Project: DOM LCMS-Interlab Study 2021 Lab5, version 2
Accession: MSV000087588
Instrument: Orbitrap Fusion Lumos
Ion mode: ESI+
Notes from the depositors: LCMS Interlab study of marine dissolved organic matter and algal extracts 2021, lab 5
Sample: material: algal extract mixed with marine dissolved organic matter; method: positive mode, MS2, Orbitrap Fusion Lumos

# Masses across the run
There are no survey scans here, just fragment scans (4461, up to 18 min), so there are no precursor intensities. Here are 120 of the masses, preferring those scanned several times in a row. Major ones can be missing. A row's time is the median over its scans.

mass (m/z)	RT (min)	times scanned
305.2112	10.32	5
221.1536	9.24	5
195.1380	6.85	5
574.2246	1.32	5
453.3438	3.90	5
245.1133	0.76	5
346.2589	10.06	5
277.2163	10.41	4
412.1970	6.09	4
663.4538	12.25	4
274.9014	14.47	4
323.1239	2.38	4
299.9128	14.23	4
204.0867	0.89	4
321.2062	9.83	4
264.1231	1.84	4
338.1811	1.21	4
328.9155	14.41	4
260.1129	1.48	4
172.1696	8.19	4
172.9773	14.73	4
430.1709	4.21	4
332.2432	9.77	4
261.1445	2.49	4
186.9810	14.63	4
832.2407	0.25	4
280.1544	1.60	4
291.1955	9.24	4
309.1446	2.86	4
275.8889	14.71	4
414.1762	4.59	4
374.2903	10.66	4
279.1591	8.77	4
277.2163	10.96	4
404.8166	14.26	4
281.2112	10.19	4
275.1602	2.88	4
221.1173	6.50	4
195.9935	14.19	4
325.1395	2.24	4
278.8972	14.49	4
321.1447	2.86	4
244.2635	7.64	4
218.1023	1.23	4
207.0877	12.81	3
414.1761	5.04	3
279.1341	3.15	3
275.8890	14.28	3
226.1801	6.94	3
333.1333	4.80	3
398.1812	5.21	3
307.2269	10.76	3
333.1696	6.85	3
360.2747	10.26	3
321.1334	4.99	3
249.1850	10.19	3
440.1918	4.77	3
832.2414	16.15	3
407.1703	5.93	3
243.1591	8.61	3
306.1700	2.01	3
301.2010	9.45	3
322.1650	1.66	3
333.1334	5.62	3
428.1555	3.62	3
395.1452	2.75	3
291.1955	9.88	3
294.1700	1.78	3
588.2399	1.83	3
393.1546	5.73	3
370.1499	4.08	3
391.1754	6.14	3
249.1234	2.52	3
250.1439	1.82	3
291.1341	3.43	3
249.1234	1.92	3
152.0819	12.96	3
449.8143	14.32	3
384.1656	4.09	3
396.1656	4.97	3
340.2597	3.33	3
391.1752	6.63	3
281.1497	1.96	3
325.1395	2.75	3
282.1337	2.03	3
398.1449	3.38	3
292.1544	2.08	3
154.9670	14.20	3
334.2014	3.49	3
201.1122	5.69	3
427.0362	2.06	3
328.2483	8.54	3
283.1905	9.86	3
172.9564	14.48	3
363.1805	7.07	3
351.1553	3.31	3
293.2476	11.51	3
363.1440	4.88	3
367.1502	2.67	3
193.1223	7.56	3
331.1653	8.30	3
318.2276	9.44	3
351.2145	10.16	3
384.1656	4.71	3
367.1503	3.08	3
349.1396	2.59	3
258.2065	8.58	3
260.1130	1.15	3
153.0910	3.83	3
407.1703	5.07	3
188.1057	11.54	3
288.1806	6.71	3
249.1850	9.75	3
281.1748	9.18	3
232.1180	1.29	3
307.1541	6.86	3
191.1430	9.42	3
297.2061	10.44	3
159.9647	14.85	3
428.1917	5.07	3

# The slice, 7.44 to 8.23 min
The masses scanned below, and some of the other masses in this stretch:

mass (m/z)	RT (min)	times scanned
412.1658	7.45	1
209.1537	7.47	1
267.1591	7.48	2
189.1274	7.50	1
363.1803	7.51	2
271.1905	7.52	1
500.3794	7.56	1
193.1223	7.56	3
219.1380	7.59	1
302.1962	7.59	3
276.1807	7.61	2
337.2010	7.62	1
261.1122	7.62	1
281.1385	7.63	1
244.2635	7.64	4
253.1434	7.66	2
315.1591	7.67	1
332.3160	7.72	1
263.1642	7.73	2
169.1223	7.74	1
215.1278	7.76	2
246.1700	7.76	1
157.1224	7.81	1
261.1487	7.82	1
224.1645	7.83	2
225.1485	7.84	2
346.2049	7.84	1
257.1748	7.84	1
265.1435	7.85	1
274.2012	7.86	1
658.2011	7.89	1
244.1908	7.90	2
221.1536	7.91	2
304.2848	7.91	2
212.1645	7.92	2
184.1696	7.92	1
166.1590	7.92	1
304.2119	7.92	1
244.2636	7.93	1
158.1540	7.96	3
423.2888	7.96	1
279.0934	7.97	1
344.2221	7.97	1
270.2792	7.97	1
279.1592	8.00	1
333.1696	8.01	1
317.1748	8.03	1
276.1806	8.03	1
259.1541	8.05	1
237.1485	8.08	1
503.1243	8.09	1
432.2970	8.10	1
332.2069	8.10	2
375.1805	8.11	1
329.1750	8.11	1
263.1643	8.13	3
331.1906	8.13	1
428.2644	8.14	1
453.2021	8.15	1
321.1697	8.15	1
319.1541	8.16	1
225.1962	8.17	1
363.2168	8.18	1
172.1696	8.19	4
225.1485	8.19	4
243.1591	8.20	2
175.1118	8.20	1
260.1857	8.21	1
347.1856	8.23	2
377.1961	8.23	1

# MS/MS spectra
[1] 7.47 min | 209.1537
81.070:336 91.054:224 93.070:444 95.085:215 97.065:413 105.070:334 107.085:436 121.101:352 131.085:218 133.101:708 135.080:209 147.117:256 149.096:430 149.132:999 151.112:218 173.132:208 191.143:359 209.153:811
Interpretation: The ion is C13H21O2+. Estimated probability 1.00.
Annotated peaks: 81.070: C6H9+ (C7H12O2 lost); 91.054: C7H7+ (C6H14O2 lost); 93.070: C7H9+ (C6H12O2 lost); 95.085: C7H11+ (C6H10O2 lost); 97.065: C6H9O+ (C7H12O lost); 105.070: C8H9+ (C5H12O2 lost); 107.085: C8H11+ (C5H10O2 lost); 121.101: C9H13+ (C4H8O2 lost); 131.085: C10H11+; 133.101: C10H13+ (C3H8O2 lost); 135.080: C9H11O+ (C4H10O lost); 147.117: C11H15+ (C2H6O2 lost); 149.096: C10H13O+ (C3H8O lost); 149.132: C11H17+ (C2H4O2 lost); 151.112: C10H15O+ (C3H6O lost); 173.132: C13H17+ (2 H2O lost); 191.143: C13H19O+ (H2O lost); 209.153: C13H21O2+ precursor

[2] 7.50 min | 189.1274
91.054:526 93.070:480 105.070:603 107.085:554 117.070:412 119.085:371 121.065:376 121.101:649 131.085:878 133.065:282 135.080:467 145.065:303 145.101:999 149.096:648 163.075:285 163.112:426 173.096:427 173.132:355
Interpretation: The ion is C13H17O+. Estimated probability 0.99.
Annotated peaks: 91.054: C7H7+ (C6H10O lost); 93.070: C7H9+ (C6H8O lost); 105.070: C8H9+ (C5H8O lost); 107.085: C8H11+ (C5H6O lost); 117.070: C9H9+ (C4H8O lost); 119.085: C9H11+ (C4H6O lost); 121.065: C8H9O+ (C5H8 lost); 121.101: C9H13+ (C4H4O lost); 131.085: C10H11+ (C3H6O lost); 133.065: C9H9O+ (C4H8 lost); 135.080: C9H11O+ (C4H6 lost); 145.065: C10H9O+ (C3H8 lost); 145.101: C11H13+ (C2H4O lost); 149.096: C10H13O+ (C3H4 lost); 163.112: C11H15O+ (C2H2 lost); 173.096: C12H13O+ (CH4 lost)

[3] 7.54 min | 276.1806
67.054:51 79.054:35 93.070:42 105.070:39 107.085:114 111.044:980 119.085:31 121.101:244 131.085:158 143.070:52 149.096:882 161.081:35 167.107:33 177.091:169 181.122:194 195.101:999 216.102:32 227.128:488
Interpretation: The ion is C13H26NO5+. Estimated probability 1.00. Likely class: Fatty Acyls.
Annotated peaks: 67.054: C5H7+; 93.070: C7H9+; 107.085: C8H11+; 111.044: C6H7O2+; 121.101: C9H13+; 131.085: C10H11+; 143.070: C7H11O3+ (C6H15NO2 lost); 149.096: C10H13O+; 177.091: C11H13O2+; 181.122: C11H17O2+; 195.101: C11H15O3+; 227.128: C12H19O4+

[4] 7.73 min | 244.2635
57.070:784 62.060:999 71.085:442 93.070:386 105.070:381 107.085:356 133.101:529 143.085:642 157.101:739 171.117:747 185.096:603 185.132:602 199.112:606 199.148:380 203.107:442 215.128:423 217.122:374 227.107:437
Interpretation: C15H34NO+; most likely C15H33NO as [M+H]+. No structure assigned. Much of the strong signal is not assigned to this ion.

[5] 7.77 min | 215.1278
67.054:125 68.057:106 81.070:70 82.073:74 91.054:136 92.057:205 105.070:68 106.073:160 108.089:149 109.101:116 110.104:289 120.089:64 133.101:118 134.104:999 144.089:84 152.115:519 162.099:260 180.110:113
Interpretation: C11H19O4+; most likely C11H18O4 as [M+H]+. No structure assigned. Much of the strong signal is not assigned to this ion.

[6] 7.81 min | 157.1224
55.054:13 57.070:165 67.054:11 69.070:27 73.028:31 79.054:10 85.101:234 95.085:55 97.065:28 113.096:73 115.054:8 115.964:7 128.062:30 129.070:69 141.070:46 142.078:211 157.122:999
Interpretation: Best ion formula, uncertain: C9H17O2+. Estimated probability 0.85.
Annotated peaks: 55.054: C4H7+ (C5H10O2 lost); 57.070: C4H9+ (C5H8O2 lost); 67.054: C5H7+ (C4H10O2 lost); 69.070: C5H9+ (C4H8O2 lost); 73.028: C3H5O2+ (C6H12 lost); 79.054: C6H7+; 85.101: C6H13+ (C3H4O2 lost); 95.085: C7H11+ (C2H6O2 lost); 97.065: C6H9O+ (C3H8O lost); 113.096: C7H13O+ (C2H4O lost); 157.122: C9H17O2+ precursor
Candidates for C9H18O3 [M+H-H2O]+, with the chance of each: 18% 2-hydroxyethyl heptanoate, CCCCCCC(=O)OCCO; 82% none of these

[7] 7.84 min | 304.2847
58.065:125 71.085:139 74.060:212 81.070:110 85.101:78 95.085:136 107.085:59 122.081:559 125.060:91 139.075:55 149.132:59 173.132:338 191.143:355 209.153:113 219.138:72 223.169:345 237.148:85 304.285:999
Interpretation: Best ion formula, uncertain: C17H38NO3+. Estimated probability 0.67.
Annotated peaks: 58.065: C3H8N+; 71.085: C5H11+; 74.060: C3H8NO+; 81.070: C6H9+; 85.101: C6H13+; 95.085: C7H11+; 107.085: C8H11+; 122.081: C4H12NO3+ (C13H26 lost); 149.132: C11H17+; 304.285: C17H38NO3+ precursor
Candidates for C17H37NO3 [M+H]+, with the chance of each: 48% N,N-bis(2-hydroxyethyl)tridecan-1-amine oxide, CCCCCCCCCCCCC[N+]([O-])(CCO)CCO; 52% none of these

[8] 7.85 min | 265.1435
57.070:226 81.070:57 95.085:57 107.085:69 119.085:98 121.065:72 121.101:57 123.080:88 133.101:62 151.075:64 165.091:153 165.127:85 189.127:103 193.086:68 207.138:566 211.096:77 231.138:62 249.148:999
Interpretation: The ion is C15H21O4+. Estimated probability 1.00.
Annotated peaks: 57.070: C4H9+; 81.070: C6H9+ (C9H12O4 lost); 95.085: C7H11+ (C8H10O4 lost); 107.085: C8H11+ (C7H10O4 lost); 119.085: C9H11+ (C6H10O4 lost); 121.065: C8H9O+ (C7H12O3 lost); 121.101: C9H13+ (C6H8O4 lost); 123.080: C8H11O+ (C7H10O3 lost); 133.101: C10H13+ (C5H8O4 lost); 151.075: C9H11O2+ (C6H10O2 lost); 165.091: C10H13O2+ (C5H8O2 lost); 165.127: C11H17O+ (C4H4O3 lost); 189.127: C13H17O+ (C2H4O3 lost); 193.086: C11H13O3+ (C4H8O lost); 207.138: C13H19O2+ (C2H2O2 lost); 211.096: C11H15O4+ (C4H6 lost)

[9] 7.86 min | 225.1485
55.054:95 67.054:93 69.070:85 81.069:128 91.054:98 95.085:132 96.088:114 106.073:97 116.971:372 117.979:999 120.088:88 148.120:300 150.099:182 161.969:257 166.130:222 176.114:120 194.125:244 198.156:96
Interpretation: C13H21O3+; most likely C13H20O3 as [M+H]+. No structure assigned. Much of the strong signal is not assigned to this ion.

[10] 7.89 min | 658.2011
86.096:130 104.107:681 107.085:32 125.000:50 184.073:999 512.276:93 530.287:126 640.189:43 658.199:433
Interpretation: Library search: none. No confident formula. Fragments with one fitting formula: 104.107 C5H14NO+, 86.096 C5H12N+. Commonly read as 104.107 (choline), though other structures fit.

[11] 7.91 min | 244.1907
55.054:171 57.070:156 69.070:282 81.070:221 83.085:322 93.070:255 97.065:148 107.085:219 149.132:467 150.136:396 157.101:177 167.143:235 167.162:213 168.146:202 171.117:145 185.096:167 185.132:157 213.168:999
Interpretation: C13H26NO3+; most likely C13H25NO3 as [M+H]+. No structure assigned. Estimated probability 0.93. Likely class: Fatty Acyls. A better scan would help confirm this.
Annotated peaks: 55.054: C4H7+ (C9H19NO3 lost); 57.070: C4H9+ (C9H17NO3 lost); 69.070: C5H9+ (C8H17NO3 lost); 81.070: C6H9+ (C7H17NO3 lost); 83.085: C6H11+ (C7H15NO3 lost); 93.070: C7H9+; 97.065: C6H9O+ (C7H17NO2 lost); 107.085: C8H11+; 149.132: C11H17+; 167.143: C11H19O+ (C2H7NO2 lost)

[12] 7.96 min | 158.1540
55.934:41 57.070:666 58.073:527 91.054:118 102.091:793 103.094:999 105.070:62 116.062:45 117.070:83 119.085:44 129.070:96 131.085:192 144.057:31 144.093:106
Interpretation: C9H20NO+; most likely C9H19NO as [M+H]+. No structure assigned. Much of the strong signal is not assigned to this ion.

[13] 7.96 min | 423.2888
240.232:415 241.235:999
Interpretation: The ion is C20H43N2O5S+.

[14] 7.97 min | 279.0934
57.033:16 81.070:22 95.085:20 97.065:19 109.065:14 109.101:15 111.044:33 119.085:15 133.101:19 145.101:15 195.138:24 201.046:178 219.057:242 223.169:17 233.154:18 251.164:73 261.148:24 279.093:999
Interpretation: Best ion formula, uncertain: C18H16OP+.

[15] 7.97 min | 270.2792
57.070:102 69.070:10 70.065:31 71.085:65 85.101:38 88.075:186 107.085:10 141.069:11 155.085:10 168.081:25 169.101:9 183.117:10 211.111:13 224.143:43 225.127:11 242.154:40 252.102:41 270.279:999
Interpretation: [M+H]+ of C17H35NO; a weak lead is 4-tridecylmorpholine, CCCCCCCCCCCCCN1CCOCC1 or something close to it. Estimated probability 0.60.
Annotated peaks: 57.070: C4H9+; 69.070: C5H9+; 70.065: C4H8N+; 71.085: C5H11+ (C12H25NO lost); 85.101: C6H13+ (C11H23NO lost); 88.075: C4H10NO+ (C13H26 lost); 107.085: C8H11+; 270.279: C17H36NO+ precursor

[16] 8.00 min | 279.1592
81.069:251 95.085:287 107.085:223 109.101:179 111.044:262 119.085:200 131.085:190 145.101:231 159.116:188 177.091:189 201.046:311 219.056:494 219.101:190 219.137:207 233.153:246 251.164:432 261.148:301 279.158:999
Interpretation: The ion is C16H23O4+. Estimated probability 1.00.
Annotated peaks: 81.069: C6H9+ (C10H14O4 lost); 95.085: C7H11+ (C9H12O4 lost); 107.085: C8H11+ (C8H12O4 lost); 109.101: C8H13+ (C8H10O4 lost); 111.044: C6H7O2+ (C10H16O2 lost); 119.085: C9H11+ (C7H12O4 lost); 131.085: C10H11+ (C6H12O4 lost); 145.101: C11H13+ (C5H10O4 lost); 159.116: C12H15+ (C4H8O4 lost); 177.091: C11H13O2+ (C5H10O2 lost); 219.101: C13H15O3+ (C3H8O lost); 219.137: C14H19O2+ (C2H4O2 lost); 233.153: C15H21O2+ (CH2O2 lost); 251.164: C15H23O3+ (CO lost); 261.148: C16H21O3+ (H2O lost); 279.158: C16H23O4+ precursor

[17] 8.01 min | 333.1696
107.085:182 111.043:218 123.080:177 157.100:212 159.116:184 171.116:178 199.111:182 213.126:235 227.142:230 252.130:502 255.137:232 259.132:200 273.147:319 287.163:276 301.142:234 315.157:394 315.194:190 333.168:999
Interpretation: The ion is C19H25O5+. Estimated probability 1.00.
Annotated peaks: 107.085: C8H11+; 111.043: C6H7O2+; 123.080: C8H11O+; 157.100: C12H13+ (C7H12O5 lost); 159.116: C12H15+ (C7H10O5 lost); 171.116: C13H15+ (C6H10O5 lost); 199.111: C14H15O+ (C5H10O4 lost); 213.126: C15H17O+ (C4H8O4 lost); 227.142: C16H19O+ (C3H6O4 lost); 255.137: C17H19O2+ (C2H6O3 lost); 259.132: C16H19O3+ (C3H6O2 lost); 273.147: C17H21O3+ (C2H4O2 lost); 287.163: C18H23O3+ (CH2O2 lost); 333.168: C19H25O5+ precursor

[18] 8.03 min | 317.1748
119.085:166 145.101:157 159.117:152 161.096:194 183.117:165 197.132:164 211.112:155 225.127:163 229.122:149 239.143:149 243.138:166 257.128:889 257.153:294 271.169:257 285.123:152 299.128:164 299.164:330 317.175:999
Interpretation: The ion is C19H25O4+. Estimated probability 1.00.
Annotated peaks: 119.085: C9H11+ (C10H14O4 lost); 145.101: C11H13+ (C8H12O4 lost); 159.117: C12H15+ (C7H10O4 lost); 161.096: C11H13O+ (C8H12O3 lost); 183.117: C14H15+ (C5H10O4 lost); 197.132: C15H17+ (C4H8O4 lost); 211.112: C15H15O+ (C4H10O3 lost); 225.127: C16H17O+ (C3H8O3 lost); 229.122: C15H17O2+ (C4H8O2 lost); 239.143: C17H19O+ (C2H6O3 lost); 243.138: C16H19O2+ (C3H6O2 lost); 257.153: C17H21O2+ (C2H4O2 lost); 271.169: C18H23O2+ (CH2O2 lost); 299.164: C19H23O3+ (H2O lost); 317.175: C19H25O4+ precursor

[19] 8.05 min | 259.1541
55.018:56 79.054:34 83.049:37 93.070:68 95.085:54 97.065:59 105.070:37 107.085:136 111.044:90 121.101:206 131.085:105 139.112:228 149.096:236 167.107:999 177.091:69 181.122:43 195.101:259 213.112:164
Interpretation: [M+H]+ of C13H22O5; a weak lead is dimethyl 4-oxoundecanedioate, COC(=O)CCCCCCC(=O)CCC(=O)OC or something close to it. Estimated probability 0.51.
Annotated peaks: 55.018: C3H3O+; 93.070: C7H9+ (C6H14O5 lost); 95.085: C7H11+ (C6H12O5 lost); 97.065: C6H9O+ (C7H14O4 lost); 107.085: C8H11+ (C5H12O5 lost); 111.044: C6H7O2+ (C7H16O3 lost); 121.101: C9H13+ (C4H10O5 lost); 131.085: C10H11+; 139.112: C9H15O+ (C4H8O4 lost); 149.096: C10H13O+; 167.107: C10H15O2+ (C3H8O3 lost); 177.091: C11H13O2+; 181.122: C11H17O2+ (C2H6O3 lost); 195.101: C11H15O3+; 213.112: C11H17O4+ (C2H6O lost)
Candidates for C13H22O5 [M+H]+, with the chance of each: 14% dimethyl 4-oxoundecanedioate, COC(=O)CCCCCCC(=O)CCC(=O)OC; 86% none of these

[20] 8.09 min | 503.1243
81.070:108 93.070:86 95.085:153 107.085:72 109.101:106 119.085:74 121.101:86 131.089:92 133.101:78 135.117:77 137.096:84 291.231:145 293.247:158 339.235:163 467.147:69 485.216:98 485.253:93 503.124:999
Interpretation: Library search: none. No confident formula. Neutral losses: HCl to 467.147. Fragments with one fitting formula: 137.096 C9H13O+, 135.117 C10H15+, 133.101 C10H13+, 121.101 C9H13+, 119.085 C9H11+, 109.101 C8H13+, 107.085 C8H11+, 95.085 C7H11+, 93.070 C7H9+, 81.070 C6H9+.

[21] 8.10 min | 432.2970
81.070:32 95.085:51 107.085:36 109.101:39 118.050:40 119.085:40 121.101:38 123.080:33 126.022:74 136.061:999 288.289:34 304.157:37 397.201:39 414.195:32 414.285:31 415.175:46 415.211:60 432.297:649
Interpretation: C23H38N5O3+; most likely C23H37N5O3 as [M+H]+. No structure assigned. Estimated probability 0.71.
Annotated peaks: 95.085: C7H11+; 118.050: C4H8NO3+; 119.085: C9H11+; 136.061: C5H6N5+; 432.297: C23H38N5O3+ precursor
Candidates for C23H37N5O3 [M+H]+, with the chance of each: 7% O=C(O)CCCCCCCCCCCCCCCCC(=O)Nc1ncnc2nc[nH]c12 (in silico); 5% 10-(6-aminopurin-9-yl)-8-oxooctadecanoic acid, CCCCCCCCC(CC(=O)CCCCCCC(=O)O)n1cnc2c(N)ncnc21; 3% 9-(6-aminopurin-9-yl)-8-oxooctadecanoic acid, CCCCCCCCCC(C(=O)CCCCCCC(=O)O)n1cnc2c(N)ncnc21; 85% none of these

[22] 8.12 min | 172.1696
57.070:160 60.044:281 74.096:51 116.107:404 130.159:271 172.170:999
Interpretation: [M+H]+ of C10H21NO, probably N,N-Dibutylacetamide, CCCCN(CCCC)C(C)=O. Estimated probability 0.71.
Annotated peaks: 57.070: C4H9+ (*CCCC); 60.044: C2H6NO+ (C8H16 lost); 74.096: C4H12N+ (C6H10O lost); 116.107: C6H14NO+ (*N(CCCC)C(C)=O); 130.159: C8H20N+ (C2H2O lost); 172.170: C10H22NO+ precursor
Candidates for C10H21NO [M+H]+, with the chance of each: 71% N,N-Dibutylacetamide, CCCCN(CCCC)C(C)=O; 29% none of these

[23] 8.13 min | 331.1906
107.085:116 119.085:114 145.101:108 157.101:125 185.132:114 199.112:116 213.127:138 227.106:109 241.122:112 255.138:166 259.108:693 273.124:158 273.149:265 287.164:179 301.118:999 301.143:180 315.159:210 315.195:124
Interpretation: Best ion formula, uncertain: C20H27O4+. Estimated probability 0.65.
Annotated peaks: 107.085: C8H11+; 119.085: C9H11+; 145.101: C11H13+ (C9H14O4 lost); 157.101: C12H13+ (C8H14O4 lost); 185.132: C14H17+ (C6H10O4 lost); 199.112: C14H15O+ (C6H12O3 lost); 213.127: C15H17O+ (C5H10O3 lost); 227.106: C15H15O2+ (C5H12O2 lost); 241.122: C16H17O2+ (C4H10O2 lost); 255.138: C17H19O2+ (C3H8O2 lost); 273.149: C17H21O3+ (C3H6O lost); 287.164: C18H23O3+ (C2H4O lost); 301.143: C18H21O4+ (C2H6 lost); 315.159: C19H23O4+ (CH4 lost)

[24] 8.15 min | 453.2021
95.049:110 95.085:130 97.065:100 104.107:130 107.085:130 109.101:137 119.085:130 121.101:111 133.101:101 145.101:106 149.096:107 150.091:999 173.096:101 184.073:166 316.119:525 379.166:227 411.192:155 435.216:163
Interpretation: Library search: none. No confident formula. Neutral losses: C2H2O to 411.192. Fragments with one fitting formula: 150.091 C9H12NO+, 149.096 C10H13O+, 145.101 C11H13+, 133.101 C10H13+, 121.101 C9H13+, 119.085 C9H11+, 109.101 C8H13+, 107.085 C8H11+, 104.107 C5H14NO+, 97.065 C6H9O+, 95.085 C7H11+, 95.049 C6H7O+.

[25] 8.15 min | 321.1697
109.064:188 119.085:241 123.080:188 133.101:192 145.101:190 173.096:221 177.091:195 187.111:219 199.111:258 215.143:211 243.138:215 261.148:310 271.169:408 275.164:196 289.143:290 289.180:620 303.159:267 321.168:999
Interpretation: The ion is C18H25O5+. Estimated probability 1.00.
Annotated peaks: 109.064: C7H9O+; 119.085: C9H11+; 123.080: C8H11O+ (C10H14O4 lost); 133.101: C10H13+ (C8H12O5 lost); 145.101: C11H13+ (C7H12O5 lost); 173.096: C12H13O+ (C6H12O4 lost); 177.091: C11H13O2+ (C7H12O3 lost); 187.111: C13H15O+ (C5H10O4 lost); 199.111: C14H15O+ (C4H10O4 lost); 215.143: C15H19O+ (C3H6O4 lost); 243.138: C16H19O2+ (C2H6O3 lost); 261.148: C16H21O3+ (C2H4O2 lost); 275.164: C17H23O3+ (CH2O2 lost); 289.143: C17H21O4+ (CH4O lost); 303.159: C18H23O4+ (H2O lost); 321.168: C18H25O5+ precursor

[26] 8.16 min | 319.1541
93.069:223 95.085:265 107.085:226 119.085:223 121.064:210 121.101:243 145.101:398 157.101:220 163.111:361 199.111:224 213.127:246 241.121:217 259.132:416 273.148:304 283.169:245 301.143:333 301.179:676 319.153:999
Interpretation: The ion is C18H23O5+. Estimated probability 0.98.
Annotated peaks: 93.069: C7H9+; 95.085: C7H11+; 107.085: C8H11+; 119.085: C9H11+; 121.064: C8H9O+ (C10H14O4 lost); 121.101: C9H13+ (C9H10O5 lost); 145.101: C11H13+ (C7H10O5 lost); 157.101: C12H13+ (C6H10O5 lost); 163.111: C11H15O+ (C7H8O4 lost); 199.111: C14H15O+ (C4H8O4 lost); 213.127: C15H17O+ (C3H6O4 lost); 241.121: C16H17O2+ (C2H6O3 lost); 259.132: C16H19O3+ (C2H4O2 lost); 273.148: C17H21O3+ (CH2O2 lost); 301.143: C18H21O4+ (H2O lost); 319.153: C18H23O5+ precursor

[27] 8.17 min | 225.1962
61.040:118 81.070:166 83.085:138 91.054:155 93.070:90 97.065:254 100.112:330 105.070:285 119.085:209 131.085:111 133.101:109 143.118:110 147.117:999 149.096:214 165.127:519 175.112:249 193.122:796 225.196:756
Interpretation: Dicyclohexylurea, O=C(NC1CCCCC1)NC1CCCCC1; C13H24N2O, [M+H]+. No standard was run. Estimated probability 0.92. Likely class: Organic carbonic acids and derivatives. A better scan would help confirm this.
Annotated peaks: 81.070: C6H9+ (C7H16N2O lost); 83.085: C6H11+ (*C1CCCCC1); 91.054: C7H7+; 93.070: C7H9+ (C6H16N2O lost); 97.065: C6H9O+ (C7H16N2 lost); 100.112: C6H14N+ (*NC1CCCCC1); 105.070: C8H9+; 119.085: C9H11+; 133.101: C10H13+; 143.118: C7H15N2O+ (*NC(=O)NC1CCCCC1); 147.117: C11H15+; 165.127: C11H17O+ (C2H8N2 lost); 225.196: C13H25N2O+ precursor
Candidates for C13H24N2O [M+H]+, with the chance of each: 92% Dicyclohexylurea, O=C(NC1CCCCC1)NC1CCCCC1; 8% none of these

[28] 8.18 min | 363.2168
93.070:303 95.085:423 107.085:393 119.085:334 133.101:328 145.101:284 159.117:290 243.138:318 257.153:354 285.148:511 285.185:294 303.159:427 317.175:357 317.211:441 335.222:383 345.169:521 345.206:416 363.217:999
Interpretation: The ion is C21H31O5+. Estimated probability 1.00.
Annotated peaks: 93.070: C7H9+; 95.085: C7H11+; 107.085: C8H11+; 119.085: C9H11+; 133.101: C10H13+; 145.101: C11H13+; 159.117: C12H15+; 243.138: C16H19O2+ (C5H12O3 lost); 257.153: C17H21O2+ (C4H10O3 lost); 285.148: C18H21O3+; 285.185: C19H25O2+ (C2H6O3 lost); 303.159: C18H23O4+ (C3H8O lost); 317.175: C19H25O4+ (C2H6O lost); 317.211: C20H29O3+ (CH2O2 lost); 335.222: C20H31O4+ (CO lost); 345.206: C21H29O4+ (H2O lost); 363.217: C21H31O5+ precursor

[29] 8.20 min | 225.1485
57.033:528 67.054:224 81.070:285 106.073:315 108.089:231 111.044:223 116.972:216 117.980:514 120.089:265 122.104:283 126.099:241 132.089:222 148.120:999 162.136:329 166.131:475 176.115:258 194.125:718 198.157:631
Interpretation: C13H21O3+; most likely C13H20O3 as [M+H]+. No structure assigned. Much of the strong signal is not assigned to this ion.

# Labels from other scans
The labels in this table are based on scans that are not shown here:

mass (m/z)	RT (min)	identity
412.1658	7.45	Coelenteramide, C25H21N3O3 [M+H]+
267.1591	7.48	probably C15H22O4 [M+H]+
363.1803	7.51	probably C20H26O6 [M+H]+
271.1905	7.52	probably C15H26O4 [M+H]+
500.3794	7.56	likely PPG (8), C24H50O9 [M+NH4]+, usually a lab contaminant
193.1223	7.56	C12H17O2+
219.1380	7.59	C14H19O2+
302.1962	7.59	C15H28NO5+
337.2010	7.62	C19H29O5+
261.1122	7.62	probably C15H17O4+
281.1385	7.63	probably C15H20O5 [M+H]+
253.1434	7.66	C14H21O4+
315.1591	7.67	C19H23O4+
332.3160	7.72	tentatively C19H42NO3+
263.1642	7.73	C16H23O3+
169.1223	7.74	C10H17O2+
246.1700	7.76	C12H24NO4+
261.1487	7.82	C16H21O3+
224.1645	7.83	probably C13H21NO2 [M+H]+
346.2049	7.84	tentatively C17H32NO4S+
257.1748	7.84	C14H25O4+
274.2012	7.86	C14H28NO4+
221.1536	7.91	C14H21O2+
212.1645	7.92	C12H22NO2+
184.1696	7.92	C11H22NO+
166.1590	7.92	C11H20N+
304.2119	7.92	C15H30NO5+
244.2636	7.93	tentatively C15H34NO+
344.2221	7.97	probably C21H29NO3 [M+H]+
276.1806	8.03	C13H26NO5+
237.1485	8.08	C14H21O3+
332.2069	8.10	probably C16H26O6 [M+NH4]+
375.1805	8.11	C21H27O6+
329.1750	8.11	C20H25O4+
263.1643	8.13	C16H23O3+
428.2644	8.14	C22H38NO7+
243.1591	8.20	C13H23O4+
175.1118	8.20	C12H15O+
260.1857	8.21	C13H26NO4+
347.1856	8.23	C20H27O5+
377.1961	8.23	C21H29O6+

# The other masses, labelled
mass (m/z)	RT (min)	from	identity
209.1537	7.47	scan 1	C13H21O2+
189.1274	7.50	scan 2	C13H17O+
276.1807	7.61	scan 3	C13H26NO5+
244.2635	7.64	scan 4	probably C15H33NO [M+H]+ (the spectrum may be mixed)
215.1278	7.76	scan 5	probably C11H18O4 [M+H]+ (the spectrum may be mixed)
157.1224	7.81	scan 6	tentatively C9H17O2+
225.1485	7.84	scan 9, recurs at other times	probably C13H20O3 [M+H]+ (the spectrum may be mixed) (perhaps background, or a peak's tail)
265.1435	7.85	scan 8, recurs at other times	C15H21O4+ (perhaps background, or a peak's tail)
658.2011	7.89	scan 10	unlabelled
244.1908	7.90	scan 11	probably C13H25NO3 [M+H]+
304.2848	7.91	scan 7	tentatively C17H38NO3+
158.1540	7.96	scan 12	probably C9H19NO [M+H]+ (the spectrum may be mixed)
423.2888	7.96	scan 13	probably C20H43N2O5S+
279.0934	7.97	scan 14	tentatively C18H16OP+
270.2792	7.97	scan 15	tentatively 4-tridecylmorpholine or an isomer, C17H35NO [M+H]+, usually a lab contaminant
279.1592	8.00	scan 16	C16H23O4+
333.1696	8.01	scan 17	C19H25O5+
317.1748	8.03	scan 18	C19H25O4+
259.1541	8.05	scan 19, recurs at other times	tentatively dimethyl 4-oxoundecanedioate or an isomer, C13H22O5 [M+H]+ (perhaps background, or a peak's tail)
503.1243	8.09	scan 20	unlabelled
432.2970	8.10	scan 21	probably C23H37N5O3 [M+H]+
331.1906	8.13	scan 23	tentatively C20H27O4+
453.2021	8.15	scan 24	unlabelled
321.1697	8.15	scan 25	C18H25O5+
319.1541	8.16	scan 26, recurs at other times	C18H23O5+ (perhaps background, or a peak's tail)
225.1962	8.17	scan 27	likely Dicyclohexylurea, C13H24N2O [M+H]+, usually a lab contaminant
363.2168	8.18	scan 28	C21H31O5+
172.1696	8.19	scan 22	likely N,N-Dibutylacetamide, C10H21NO [M+H]+, usually a lab contaminant
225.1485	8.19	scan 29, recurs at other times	probably C13H20O3 [M+H]+ (the spectrum may be mixed) (perhaps background, or a peak's tail)